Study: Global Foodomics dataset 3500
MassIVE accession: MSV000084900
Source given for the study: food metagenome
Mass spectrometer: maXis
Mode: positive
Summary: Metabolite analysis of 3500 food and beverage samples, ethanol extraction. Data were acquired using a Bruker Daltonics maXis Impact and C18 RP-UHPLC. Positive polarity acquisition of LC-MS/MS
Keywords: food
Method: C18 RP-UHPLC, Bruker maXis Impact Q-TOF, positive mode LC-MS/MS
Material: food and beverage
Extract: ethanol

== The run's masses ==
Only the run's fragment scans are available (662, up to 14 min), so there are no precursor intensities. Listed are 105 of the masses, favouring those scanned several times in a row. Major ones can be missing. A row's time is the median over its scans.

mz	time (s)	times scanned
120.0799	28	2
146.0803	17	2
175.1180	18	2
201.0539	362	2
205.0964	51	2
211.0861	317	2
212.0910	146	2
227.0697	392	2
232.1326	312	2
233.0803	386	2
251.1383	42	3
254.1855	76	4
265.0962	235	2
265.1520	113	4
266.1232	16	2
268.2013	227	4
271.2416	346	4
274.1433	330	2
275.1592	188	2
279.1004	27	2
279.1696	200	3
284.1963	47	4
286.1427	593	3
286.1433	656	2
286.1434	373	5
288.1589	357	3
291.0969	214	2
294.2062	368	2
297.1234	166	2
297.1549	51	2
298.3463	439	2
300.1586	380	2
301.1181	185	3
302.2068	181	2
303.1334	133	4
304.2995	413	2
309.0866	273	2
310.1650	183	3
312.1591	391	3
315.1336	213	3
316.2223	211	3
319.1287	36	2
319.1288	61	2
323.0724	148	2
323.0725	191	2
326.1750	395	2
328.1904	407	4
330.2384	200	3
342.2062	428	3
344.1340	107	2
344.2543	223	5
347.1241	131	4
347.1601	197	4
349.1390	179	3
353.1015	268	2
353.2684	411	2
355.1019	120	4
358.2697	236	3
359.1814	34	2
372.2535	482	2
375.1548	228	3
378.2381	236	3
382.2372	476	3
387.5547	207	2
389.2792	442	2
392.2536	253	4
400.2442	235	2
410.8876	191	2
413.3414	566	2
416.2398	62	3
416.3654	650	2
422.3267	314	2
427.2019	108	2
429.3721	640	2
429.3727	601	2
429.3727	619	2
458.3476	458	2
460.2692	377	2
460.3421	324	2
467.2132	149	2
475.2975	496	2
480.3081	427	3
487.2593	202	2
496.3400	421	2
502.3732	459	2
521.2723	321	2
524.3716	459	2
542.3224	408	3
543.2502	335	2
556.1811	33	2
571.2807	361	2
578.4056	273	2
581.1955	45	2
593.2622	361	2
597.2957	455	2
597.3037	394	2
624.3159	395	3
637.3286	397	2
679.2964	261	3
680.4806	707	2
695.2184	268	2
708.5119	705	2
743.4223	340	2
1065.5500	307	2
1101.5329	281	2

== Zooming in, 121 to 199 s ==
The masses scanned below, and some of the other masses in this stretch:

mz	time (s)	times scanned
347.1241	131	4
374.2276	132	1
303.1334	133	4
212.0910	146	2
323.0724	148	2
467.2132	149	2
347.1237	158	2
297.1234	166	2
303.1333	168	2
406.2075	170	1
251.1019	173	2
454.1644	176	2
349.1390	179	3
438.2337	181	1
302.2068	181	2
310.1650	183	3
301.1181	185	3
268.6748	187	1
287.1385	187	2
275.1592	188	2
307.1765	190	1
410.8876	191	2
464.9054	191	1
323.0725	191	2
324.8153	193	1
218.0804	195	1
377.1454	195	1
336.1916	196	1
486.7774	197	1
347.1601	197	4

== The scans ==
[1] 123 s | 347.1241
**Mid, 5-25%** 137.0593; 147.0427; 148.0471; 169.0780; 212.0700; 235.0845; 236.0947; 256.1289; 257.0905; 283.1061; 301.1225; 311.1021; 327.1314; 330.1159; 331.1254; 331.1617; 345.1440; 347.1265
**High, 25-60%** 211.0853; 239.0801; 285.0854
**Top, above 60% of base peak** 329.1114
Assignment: Likely formula C17H18N2O6 ([M+H]+, ion C17H19N2O6+). Estimated probability 0.82.
Peaks: 329.1114 = C17H17N2O5+; 311.1021 = C17H15N2O4+; 285.0854 = C15H13N2O4+; 283.1061 = C16H15N2O3+; 257.0905 = C14H13N2O3+; 239.0801 = C14H11N2O2+; 235.0845 = C15H11N2O+; 212.0700 = C13H10NO2+; 211.0853 = C13H11N2O+; 147.0427 = C9H7O2+; 137.0593 = C8H9O2+

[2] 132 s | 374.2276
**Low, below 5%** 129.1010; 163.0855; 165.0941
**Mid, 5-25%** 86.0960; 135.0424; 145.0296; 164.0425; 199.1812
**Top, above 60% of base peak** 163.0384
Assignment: Likely formula C17H31N3O6 ([M+H]+, ion C17H32N3O6+). A better scan would help confirm this. Estimated probability 0.82.
Candidates for C17H31N3O6 [M+H]+, with the chance of each: Ile-Ile-Glu, CCC(C)C(N)C(=O)NC(C(=O)NC(CCC(=O)O)C(=O)O)C(C)CC, p=0.13; Leu-Leu-Glu, CC(C)CC(N)C(=O)NC(CC(C)C)C(=O)NC(CCC(=O)O)C(=O)O, p=0.08; Ile-Leu-Glu, CCC(C)C(N)C(=O)NC(CC(C)C)C(=O)NC(CCC(=O)O)C(=O)O, p=0.05; Leu-Ile-Glu, CCC(C)C(NC(=O)C(N)CC(C)C)C(=O)NC(CCC(=O)O)C(=O)O, p=0.04; not listed, p=0.70
Peaks: 163.0855 = C9H11N2O+; 163.0384 = C9H7O3+; 135.0424 = C8H7O2+; 86.0960 = C5H12N+

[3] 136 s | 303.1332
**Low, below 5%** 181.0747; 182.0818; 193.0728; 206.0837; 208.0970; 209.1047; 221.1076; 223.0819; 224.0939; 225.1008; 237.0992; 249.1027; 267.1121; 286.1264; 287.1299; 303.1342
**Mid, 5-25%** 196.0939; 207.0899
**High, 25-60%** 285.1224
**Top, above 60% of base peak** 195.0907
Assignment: [M+H]+ of C16H18N2O4; best candidate, uncertain: Aspergillspin B, OCC(O)C(O)CC(O)c1nccc2c1[nH]c1ccccc12. Estimated probability 0.63. Class: Harmala alkaloids.
Candidates for C16H18N2O4 [M+H]+, with the chance of each: Aspergillspin B, OCC(O)C(O)CC(O)c1nccc2c1[nH]c1ccccc12, p=0.63; not listed, p=0.37
Peaks: 303.1342 = C16H19N2O4+ precursor; 285.1224 = C16H17N2O3+; 225.1008 = C14H13N2O+; 207.0899 = C14H11N2+; 195.0907 = C13H11N2+

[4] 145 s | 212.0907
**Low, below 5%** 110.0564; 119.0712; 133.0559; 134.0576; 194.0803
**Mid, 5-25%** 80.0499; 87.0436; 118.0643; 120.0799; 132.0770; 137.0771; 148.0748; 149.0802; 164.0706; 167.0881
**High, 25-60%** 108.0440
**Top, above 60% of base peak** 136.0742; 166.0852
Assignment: Likely formula C10H13NO4 ([M+H]+, ion C10H14NO4+). Estimated probability 0.96.
Candidates for C10H13NO4 [M+H]+, with the chance of each: 4-[2-formyl-5-(hydroxymethyl)pyrrol-1-yl]butanoic acid, O=Cc1ccc(CO)n1CCCC(=O)O, p=0.33; 2-[2-formyl-5-(hydroxymethyl)pyrrol-1-yl]butanoic acid, CCC(C(=O)O)n1c(C=O)ccc1CO, p=0.04; not listed, p=0.63
Peaks: 166.0852 = C9H12NO2+; 164.0706 = C9H10NO2+; 148.0748 = C9H10NO+; 136.0742 = C8H10NO+; 120.0799 = C8H10N+; 118.0643 = C8H8N+; 108.0440 = C6H6NO+; 87.0436 = C4H7O2+; 80.0499 = C5H6N+

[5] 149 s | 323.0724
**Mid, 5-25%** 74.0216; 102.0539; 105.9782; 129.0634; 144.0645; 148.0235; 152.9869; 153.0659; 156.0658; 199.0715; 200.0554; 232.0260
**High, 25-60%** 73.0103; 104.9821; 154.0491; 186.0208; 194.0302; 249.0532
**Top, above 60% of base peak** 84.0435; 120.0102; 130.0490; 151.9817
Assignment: [M+H]+ of C11H18N2O5S2; best candidate, uncertain: gamma-glutamyl-S-allylmercaptocysteine, C=CCSSCC(NC(=O)CCC(N)C(=O)O)C(=O)O. Estimated probability 0.68. Class: Carboxylic acids and derivatives.
Candidates for C11H18N2O5S2 [M+H]+, with the chance of each: gamma-glutamyl-S-allylmercaptocysteine, C=CCSSCC(NC(=O)CCC(N)C(=O)O)C(=O)O, p=0.68; not listed, p=0.32
Peaks: 249.0532 = C8H13N2O5S+; 232.0260 = C8H10NO5S+; 194.0302 = C6H12NO2S2+; 186.0208 = C7H8NO3S+; 154.0491 = C7H8NO3+; 153.0659 = C7H9N2O2+; 151.9817 = C3H6NO2S2+; 144.0645 = C6H10NO3+; 130.0490 = C5H8NO3+; 120.0102 = C3H6NO2S+; 105.9782 = C2H4NS2+; 102.0539 = C4H8NO2+; 84.0435 = C4H6NO+; 73.0103 = C3H5S+

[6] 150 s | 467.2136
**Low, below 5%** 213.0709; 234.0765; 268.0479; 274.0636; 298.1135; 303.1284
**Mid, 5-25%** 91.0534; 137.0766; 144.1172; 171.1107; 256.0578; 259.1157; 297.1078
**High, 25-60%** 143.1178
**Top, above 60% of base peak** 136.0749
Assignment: Fragments with one fitting formula: 143.1178 C7H15N2O+, 91.0534 C7H7+.

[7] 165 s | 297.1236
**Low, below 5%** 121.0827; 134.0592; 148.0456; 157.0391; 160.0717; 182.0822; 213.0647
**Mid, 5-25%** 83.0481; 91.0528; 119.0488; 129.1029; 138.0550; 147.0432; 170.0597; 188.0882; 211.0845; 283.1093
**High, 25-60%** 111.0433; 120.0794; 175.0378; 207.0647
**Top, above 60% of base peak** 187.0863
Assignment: Fragments with one fitting formula: 138.0550 C7H8NO2+, 120.0794 C8H10N+. Often a marker: 120.0794 (phenylalanine immonium); isomers are possible. Candidate ion formulas, none certain: C17H17N2O3+ 0.31.

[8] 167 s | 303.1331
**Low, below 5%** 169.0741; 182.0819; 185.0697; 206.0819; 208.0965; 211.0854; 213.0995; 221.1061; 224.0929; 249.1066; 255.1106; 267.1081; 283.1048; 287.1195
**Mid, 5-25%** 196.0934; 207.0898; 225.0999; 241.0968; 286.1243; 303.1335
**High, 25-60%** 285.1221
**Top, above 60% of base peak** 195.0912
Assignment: [M+H]+ of C16H18N2O4; best candidate, uncertain: Aspergillspin B, OCC(O)C(O)CC(O)c1nccc2c1[nH]c1ccccc12. Estimated probability 0.62. Class: Harmala alkaloids.
Candidates for C16H18N2O4 [M+H]+, with the chance of each: Aspergillspin B, OCC(O)C(O)CC(O)c1nccc2c1[nH]c1ccccc12, p=0.62; not listed, p=0.38
Peaks: 303.1335 = C16H19N2O4+ precursor; 285.1221 = C16H17N2O3+; 241.0968 = C14H13N2O2+; 225.0999 = C14H13N2O+; 211.0854 = C13H11N2O+; 207.0898 = C14H11N2+; 195.0912 = C13H11N2+

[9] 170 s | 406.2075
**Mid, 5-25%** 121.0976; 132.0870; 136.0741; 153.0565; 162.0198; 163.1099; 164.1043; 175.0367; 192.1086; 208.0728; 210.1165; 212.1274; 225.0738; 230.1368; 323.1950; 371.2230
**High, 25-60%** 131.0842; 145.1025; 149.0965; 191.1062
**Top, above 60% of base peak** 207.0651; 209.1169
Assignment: The ion is C18H32NO9+. Estimated probability 1.00.
Peaks: 230.1368 = C11H20NO4+; 212.1274 = C11H18NO3+; 209.1169 = C12H17O3+; 207.0651 = C11H11O4+; 191.1062 = C12H15O2+; 175.0367 = C10H7O3+; 163.1099 = C11H15O+; 131.0842 = C10H11+

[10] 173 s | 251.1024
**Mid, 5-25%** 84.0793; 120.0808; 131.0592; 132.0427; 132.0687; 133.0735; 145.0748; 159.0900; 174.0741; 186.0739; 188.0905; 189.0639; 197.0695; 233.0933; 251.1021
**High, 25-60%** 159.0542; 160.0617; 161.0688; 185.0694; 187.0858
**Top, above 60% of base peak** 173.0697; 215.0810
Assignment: Likely formula C12H14N2O4 ([M+H]+, ion C12H15N2O4+). Estimated probability 0.98.
Candidates for C12H14N2O4 [M+H]+, with the chance of each: 2-(furan-2-yl)-5-(2S,3S,4-trihydroxybutyl)pyrazine, OCC(O)C(O)Cc1cnc(-c2ccco2)cn1, p=0.18; 2-(furan-2-yl)-6-(2S,3S,4-trihydroxybutyl)pyrazine, OCC(O)C(O)Cc1cncc(-c2ccco2)n1, p=0.12; OCC(O)C(O)C(O)c1cnc2ccccc2n1, p=0.05; not listed, p=0.65
Peaks: 251.1021 = C12H15N2O4+ precursor; 215.0810 = C12H11N2O2+; 197.0695 = C12H9N2O+; 189.0639 = C10H9N2O2+; 187.0858 = C11H11N2O+; 185.0694 = C11H9N2O+; 173.0697 = C10H9N2O+; 160.0617 = C9H8N2O+•; 159.0900 = C10H11N2+; 159.0542 = C9H7N2O+; 145.0748 = C9H9N2+; 132.0427 = C8H6NO+; 131.0592 = C8H7N2+; 120.0808 = C8H10N+; 84.0793 = C5H10N+

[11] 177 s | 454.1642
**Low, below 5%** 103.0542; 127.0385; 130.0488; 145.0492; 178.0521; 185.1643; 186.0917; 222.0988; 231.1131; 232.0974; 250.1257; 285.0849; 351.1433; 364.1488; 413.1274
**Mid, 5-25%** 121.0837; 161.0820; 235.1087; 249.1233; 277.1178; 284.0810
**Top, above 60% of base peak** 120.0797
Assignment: Likely formula C20H27N3O7S ([M+H]+, ion C20H28N3O7S+). Estimated probability 0.81. Class: Carboxylic acids and derivatives.
Candidates for C20H27N3O7S [M+H]+, with the chance of each: C=CC[S+]([O-])CC(NC(=O)C(Cc1ccccc1)NC(=O)CCC(N)C(=O)O)C(=O)O (in silico), p=0.16; not listed, p=0.84
Peaks: 277.1178 = C14H17N2O4+; 249.1233 = C13H17N2O3+; 120.0797 = C8H10N+

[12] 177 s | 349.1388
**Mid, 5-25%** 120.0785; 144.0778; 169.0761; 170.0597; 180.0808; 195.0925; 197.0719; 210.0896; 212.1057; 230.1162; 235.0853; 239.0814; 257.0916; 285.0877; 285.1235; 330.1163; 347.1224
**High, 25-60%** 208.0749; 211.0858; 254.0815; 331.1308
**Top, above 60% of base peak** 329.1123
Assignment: Ion formula probably C17H21N2O6+. A better scan would help confirm this.

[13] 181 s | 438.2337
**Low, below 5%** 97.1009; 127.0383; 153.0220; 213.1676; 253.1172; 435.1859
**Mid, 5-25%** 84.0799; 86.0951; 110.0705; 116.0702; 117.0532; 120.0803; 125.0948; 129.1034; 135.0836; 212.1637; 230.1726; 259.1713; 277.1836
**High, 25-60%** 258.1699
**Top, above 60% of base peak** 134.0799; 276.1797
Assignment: Ion formula probably C19H36NO10+. Estimated probability 0.82.
Peaks: 276.1797 = C13H26NO5+; 258.1699 = C13H24NO4+; 230.1726 = C12H24NO3+; 212.1637 = C12H22NO2+; 134.0799 = C5H12NO3+; 127.0383 = C6H7O3+; 125.0948 = C8H13O+; 120.0803 = C8H10N+; 117.0532 = C5H9O3+; 116.0702 = C5H10NO2+; 97.1009 = C7H13+; 86.0951 = C5H12N+; 84.0799 = C5H10N+

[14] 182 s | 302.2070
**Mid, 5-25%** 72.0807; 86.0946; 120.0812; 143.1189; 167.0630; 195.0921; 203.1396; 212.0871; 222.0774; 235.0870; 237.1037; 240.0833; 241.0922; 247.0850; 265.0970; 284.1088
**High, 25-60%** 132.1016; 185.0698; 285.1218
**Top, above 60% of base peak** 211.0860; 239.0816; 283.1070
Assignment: Fragments with one fitting formula: 132.1016 C6H14NO2+, 72.0807 C4H10N+.

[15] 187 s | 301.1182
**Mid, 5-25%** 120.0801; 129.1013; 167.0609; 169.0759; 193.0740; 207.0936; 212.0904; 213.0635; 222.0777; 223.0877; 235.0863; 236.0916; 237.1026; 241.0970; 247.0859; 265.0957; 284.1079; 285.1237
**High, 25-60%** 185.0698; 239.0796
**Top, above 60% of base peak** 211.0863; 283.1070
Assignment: [M+H]+ of C16H16N2O4; best candidate, uncertain: 3,4,5-trihydroxy-1-(9H-pyrido[3,4-b]indol-1-yl)pentan-1-one, O=C(CC(O)C(O)CO)c1nccc2c1[nH]c1ccccc12. Estimated probability 0.52. Class: Harmala alkaloids.
Candidates for C16H16N2O4 [M+H]+, with the chance of each: 3,4,5-trihydroxy-1-(9H-pyrido[3,4-b]indol-1-yl)pentan-1-one, O=C(CC(O)C(O)CO)c1nccc2c1[nH]c1ccccc12, p=0.52; not listed, p=0.48
Peaks: 283.1070 = C16H15N2O3+; 265.0957 = C16H13N2O2+; 247.0859 = C16H11N2O+; 241.0970 = C14H13N2O2+; 239.0796 = C14H11N2O2+; 236.0916 = C12H14NO4+; 235.0863 = C15H11N2O+; 222.0777 = C14H10N2O+•; 213.0635 = C12H9N2O2+; 211.0863 = C13H11N2O+; 193.0740 = C13H9N2+; 185.0698 = C11H9N2O+; 169.0759 = C11H9N2+; 120.0801 = C8H10N+

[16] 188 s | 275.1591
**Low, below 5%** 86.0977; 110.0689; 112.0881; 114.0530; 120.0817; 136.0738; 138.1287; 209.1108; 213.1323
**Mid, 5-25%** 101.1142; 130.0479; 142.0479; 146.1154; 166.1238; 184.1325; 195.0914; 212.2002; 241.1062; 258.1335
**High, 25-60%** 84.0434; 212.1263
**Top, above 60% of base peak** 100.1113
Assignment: Mass differences fit C5H7NO3 to 146.1154. Candidate ion formulas, none certain: C12H23N2O5+ 0.91. If right, neutral C12H22N2O5, [M+H]+. Under C12H23N2O5+: assigned ions: 258.1335 C12H20NO5+, 212.1263 C11H18NO3+, 209.1108 C7H17N2O5+, 184.1325 C10H18NO2+, 100.1113 C6H14N+, 84.0434 C4H6NO+.

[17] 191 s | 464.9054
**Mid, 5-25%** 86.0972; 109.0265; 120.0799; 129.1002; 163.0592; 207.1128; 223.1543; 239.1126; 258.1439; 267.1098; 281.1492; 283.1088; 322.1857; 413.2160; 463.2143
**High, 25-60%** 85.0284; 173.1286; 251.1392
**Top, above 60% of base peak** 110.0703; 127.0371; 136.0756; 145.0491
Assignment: Fragments with one fitting formula: 136.0756 C8H10NO+, 120.0799 C8H10N+, 110.0703 C5H8N3+, 85.0284 C4H5O2+. Often a marker: 136.0756 (tyrosine immonium), 120.0799 (phenylalanine immonium), 110.0703 (histidine immonium); isomers are possible.

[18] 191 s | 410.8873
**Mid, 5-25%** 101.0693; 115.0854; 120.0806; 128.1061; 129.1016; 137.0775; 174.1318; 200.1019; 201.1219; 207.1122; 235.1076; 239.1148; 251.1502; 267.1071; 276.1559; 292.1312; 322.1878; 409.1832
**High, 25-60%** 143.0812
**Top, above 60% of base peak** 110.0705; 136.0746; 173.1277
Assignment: Fragments with one fitting formula: 120.0806 C8H10N+, 115.0854 C5H11N2O+, 101.0693 C4H9N2O+.

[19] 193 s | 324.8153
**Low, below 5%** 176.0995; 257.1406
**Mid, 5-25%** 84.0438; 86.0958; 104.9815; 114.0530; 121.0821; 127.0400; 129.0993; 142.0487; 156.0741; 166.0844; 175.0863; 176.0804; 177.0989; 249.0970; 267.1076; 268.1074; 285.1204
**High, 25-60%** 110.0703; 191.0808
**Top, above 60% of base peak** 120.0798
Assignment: Fragments with one fitting formula: 120.0798 C8H10N+, 110.0703 C5H8N3+, 86.0958 C5H12N+, 84.0438 C4H6NO+. Often a marker: 120.0798 (phenylalanine immonium), 110.0703 (histidine immonium); isomers are possible.

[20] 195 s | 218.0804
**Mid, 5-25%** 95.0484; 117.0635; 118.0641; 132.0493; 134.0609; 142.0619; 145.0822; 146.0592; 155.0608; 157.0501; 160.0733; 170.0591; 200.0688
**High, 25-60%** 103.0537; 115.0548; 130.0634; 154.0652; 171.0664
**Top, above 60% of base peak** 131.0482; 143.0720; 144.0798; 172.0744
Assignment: Likely formula C12H11NO3 ([M+H]+, ion C12H12NO3+). Estimated probability 0.93.
Peaks: 200.0688 = C12H10NO2+; 172.0744 = C11H10NO+; 171.0664 = C11H9NO+•; 170.0591 = C11H8NO+; 154.0652 = C11H8N+; 146.0592 = C9H8NO+; 144.0798 = C10H10N+; 143.0720 = C10H9N+•; 131.0482 = C9H7O+; 130.0634 = C9H8N+; 103.0537 = C8H7+; 95.0484 = C6H7O+

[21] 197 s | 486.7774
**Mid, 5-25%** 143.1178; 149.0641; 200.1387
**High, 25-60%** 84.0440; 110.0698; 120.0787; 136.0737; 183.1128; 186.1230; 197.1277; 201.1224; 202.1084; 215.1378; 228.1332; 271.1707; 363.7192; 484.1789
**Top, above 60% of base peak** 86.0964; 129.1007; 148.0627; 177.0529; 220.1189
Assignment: Fragments with one fitting formula: 143.1178 C7H15N2O+, 110.0698 C5H8N3+, 86.0964 C5H12N+, 84.0440 C4H6NO+. Often a marker: 110.0698 (histidine immonium), 86.0964 (leucine or isoleucine immonium), 84.0440 (glutamate or glutamine fragment); isomers are possible.

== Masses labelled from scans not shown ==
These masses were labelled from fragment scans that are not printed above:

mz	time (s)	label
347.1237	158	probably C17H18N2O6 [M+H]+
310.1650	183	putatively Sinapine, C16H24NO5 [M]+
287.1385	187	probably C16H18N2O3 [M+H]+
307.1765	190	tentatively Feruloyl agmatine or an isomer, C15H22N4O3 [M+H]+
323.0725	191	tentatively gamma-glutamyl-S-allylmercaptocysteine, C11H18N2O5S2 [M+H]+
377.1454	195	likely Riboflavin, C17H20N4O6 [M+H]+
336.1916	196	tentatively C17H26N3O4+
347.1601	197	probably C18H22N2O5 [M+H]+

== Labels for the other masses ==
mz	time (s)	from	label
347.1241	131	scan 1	probably C17H18N2O6 [M+H]+
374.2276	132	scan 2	probably C17H31N3O6 [M+H]+
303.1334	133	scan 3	tentatively Aspergillspin B, C16H18N2O4 [M+H]+
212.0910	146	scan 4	probably C10H13NO4 [M+H]+
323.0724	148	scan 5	tentatively gamma-glutamyl-S-allylmercaptocysteine, C11H18N2O5S2 [M+H]+
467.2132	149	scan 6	unknown
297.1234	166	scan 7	unknown
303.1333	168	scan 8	tentatively Aspergillspin B, C16H18N2O4 [M+H]+
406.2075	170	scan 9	C18H32NO9+
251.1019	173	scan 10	probably C12H14N2O4 [M+H]+
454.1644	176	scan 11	probably C20H27N3O7S [M+H]+
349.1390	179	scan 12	tentatively C17H21N2O6+
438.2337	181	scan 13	tentatively C19H36NO10+
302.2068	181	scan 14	unknown
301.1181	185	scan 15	tentatively 3,4,5-trihydroxy-1-(9H-pyrido[3,4-b]indol-1-yl)pentan-1-one, C16H16N2O4 [M+H]+
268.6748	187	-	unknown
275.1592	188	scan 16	unknown
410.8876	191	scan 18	unknown
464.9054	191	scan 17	unknown
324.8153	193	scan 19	unknown
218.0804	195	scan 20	probably C12H11NO3 [M+H]+
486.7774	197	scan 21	unknown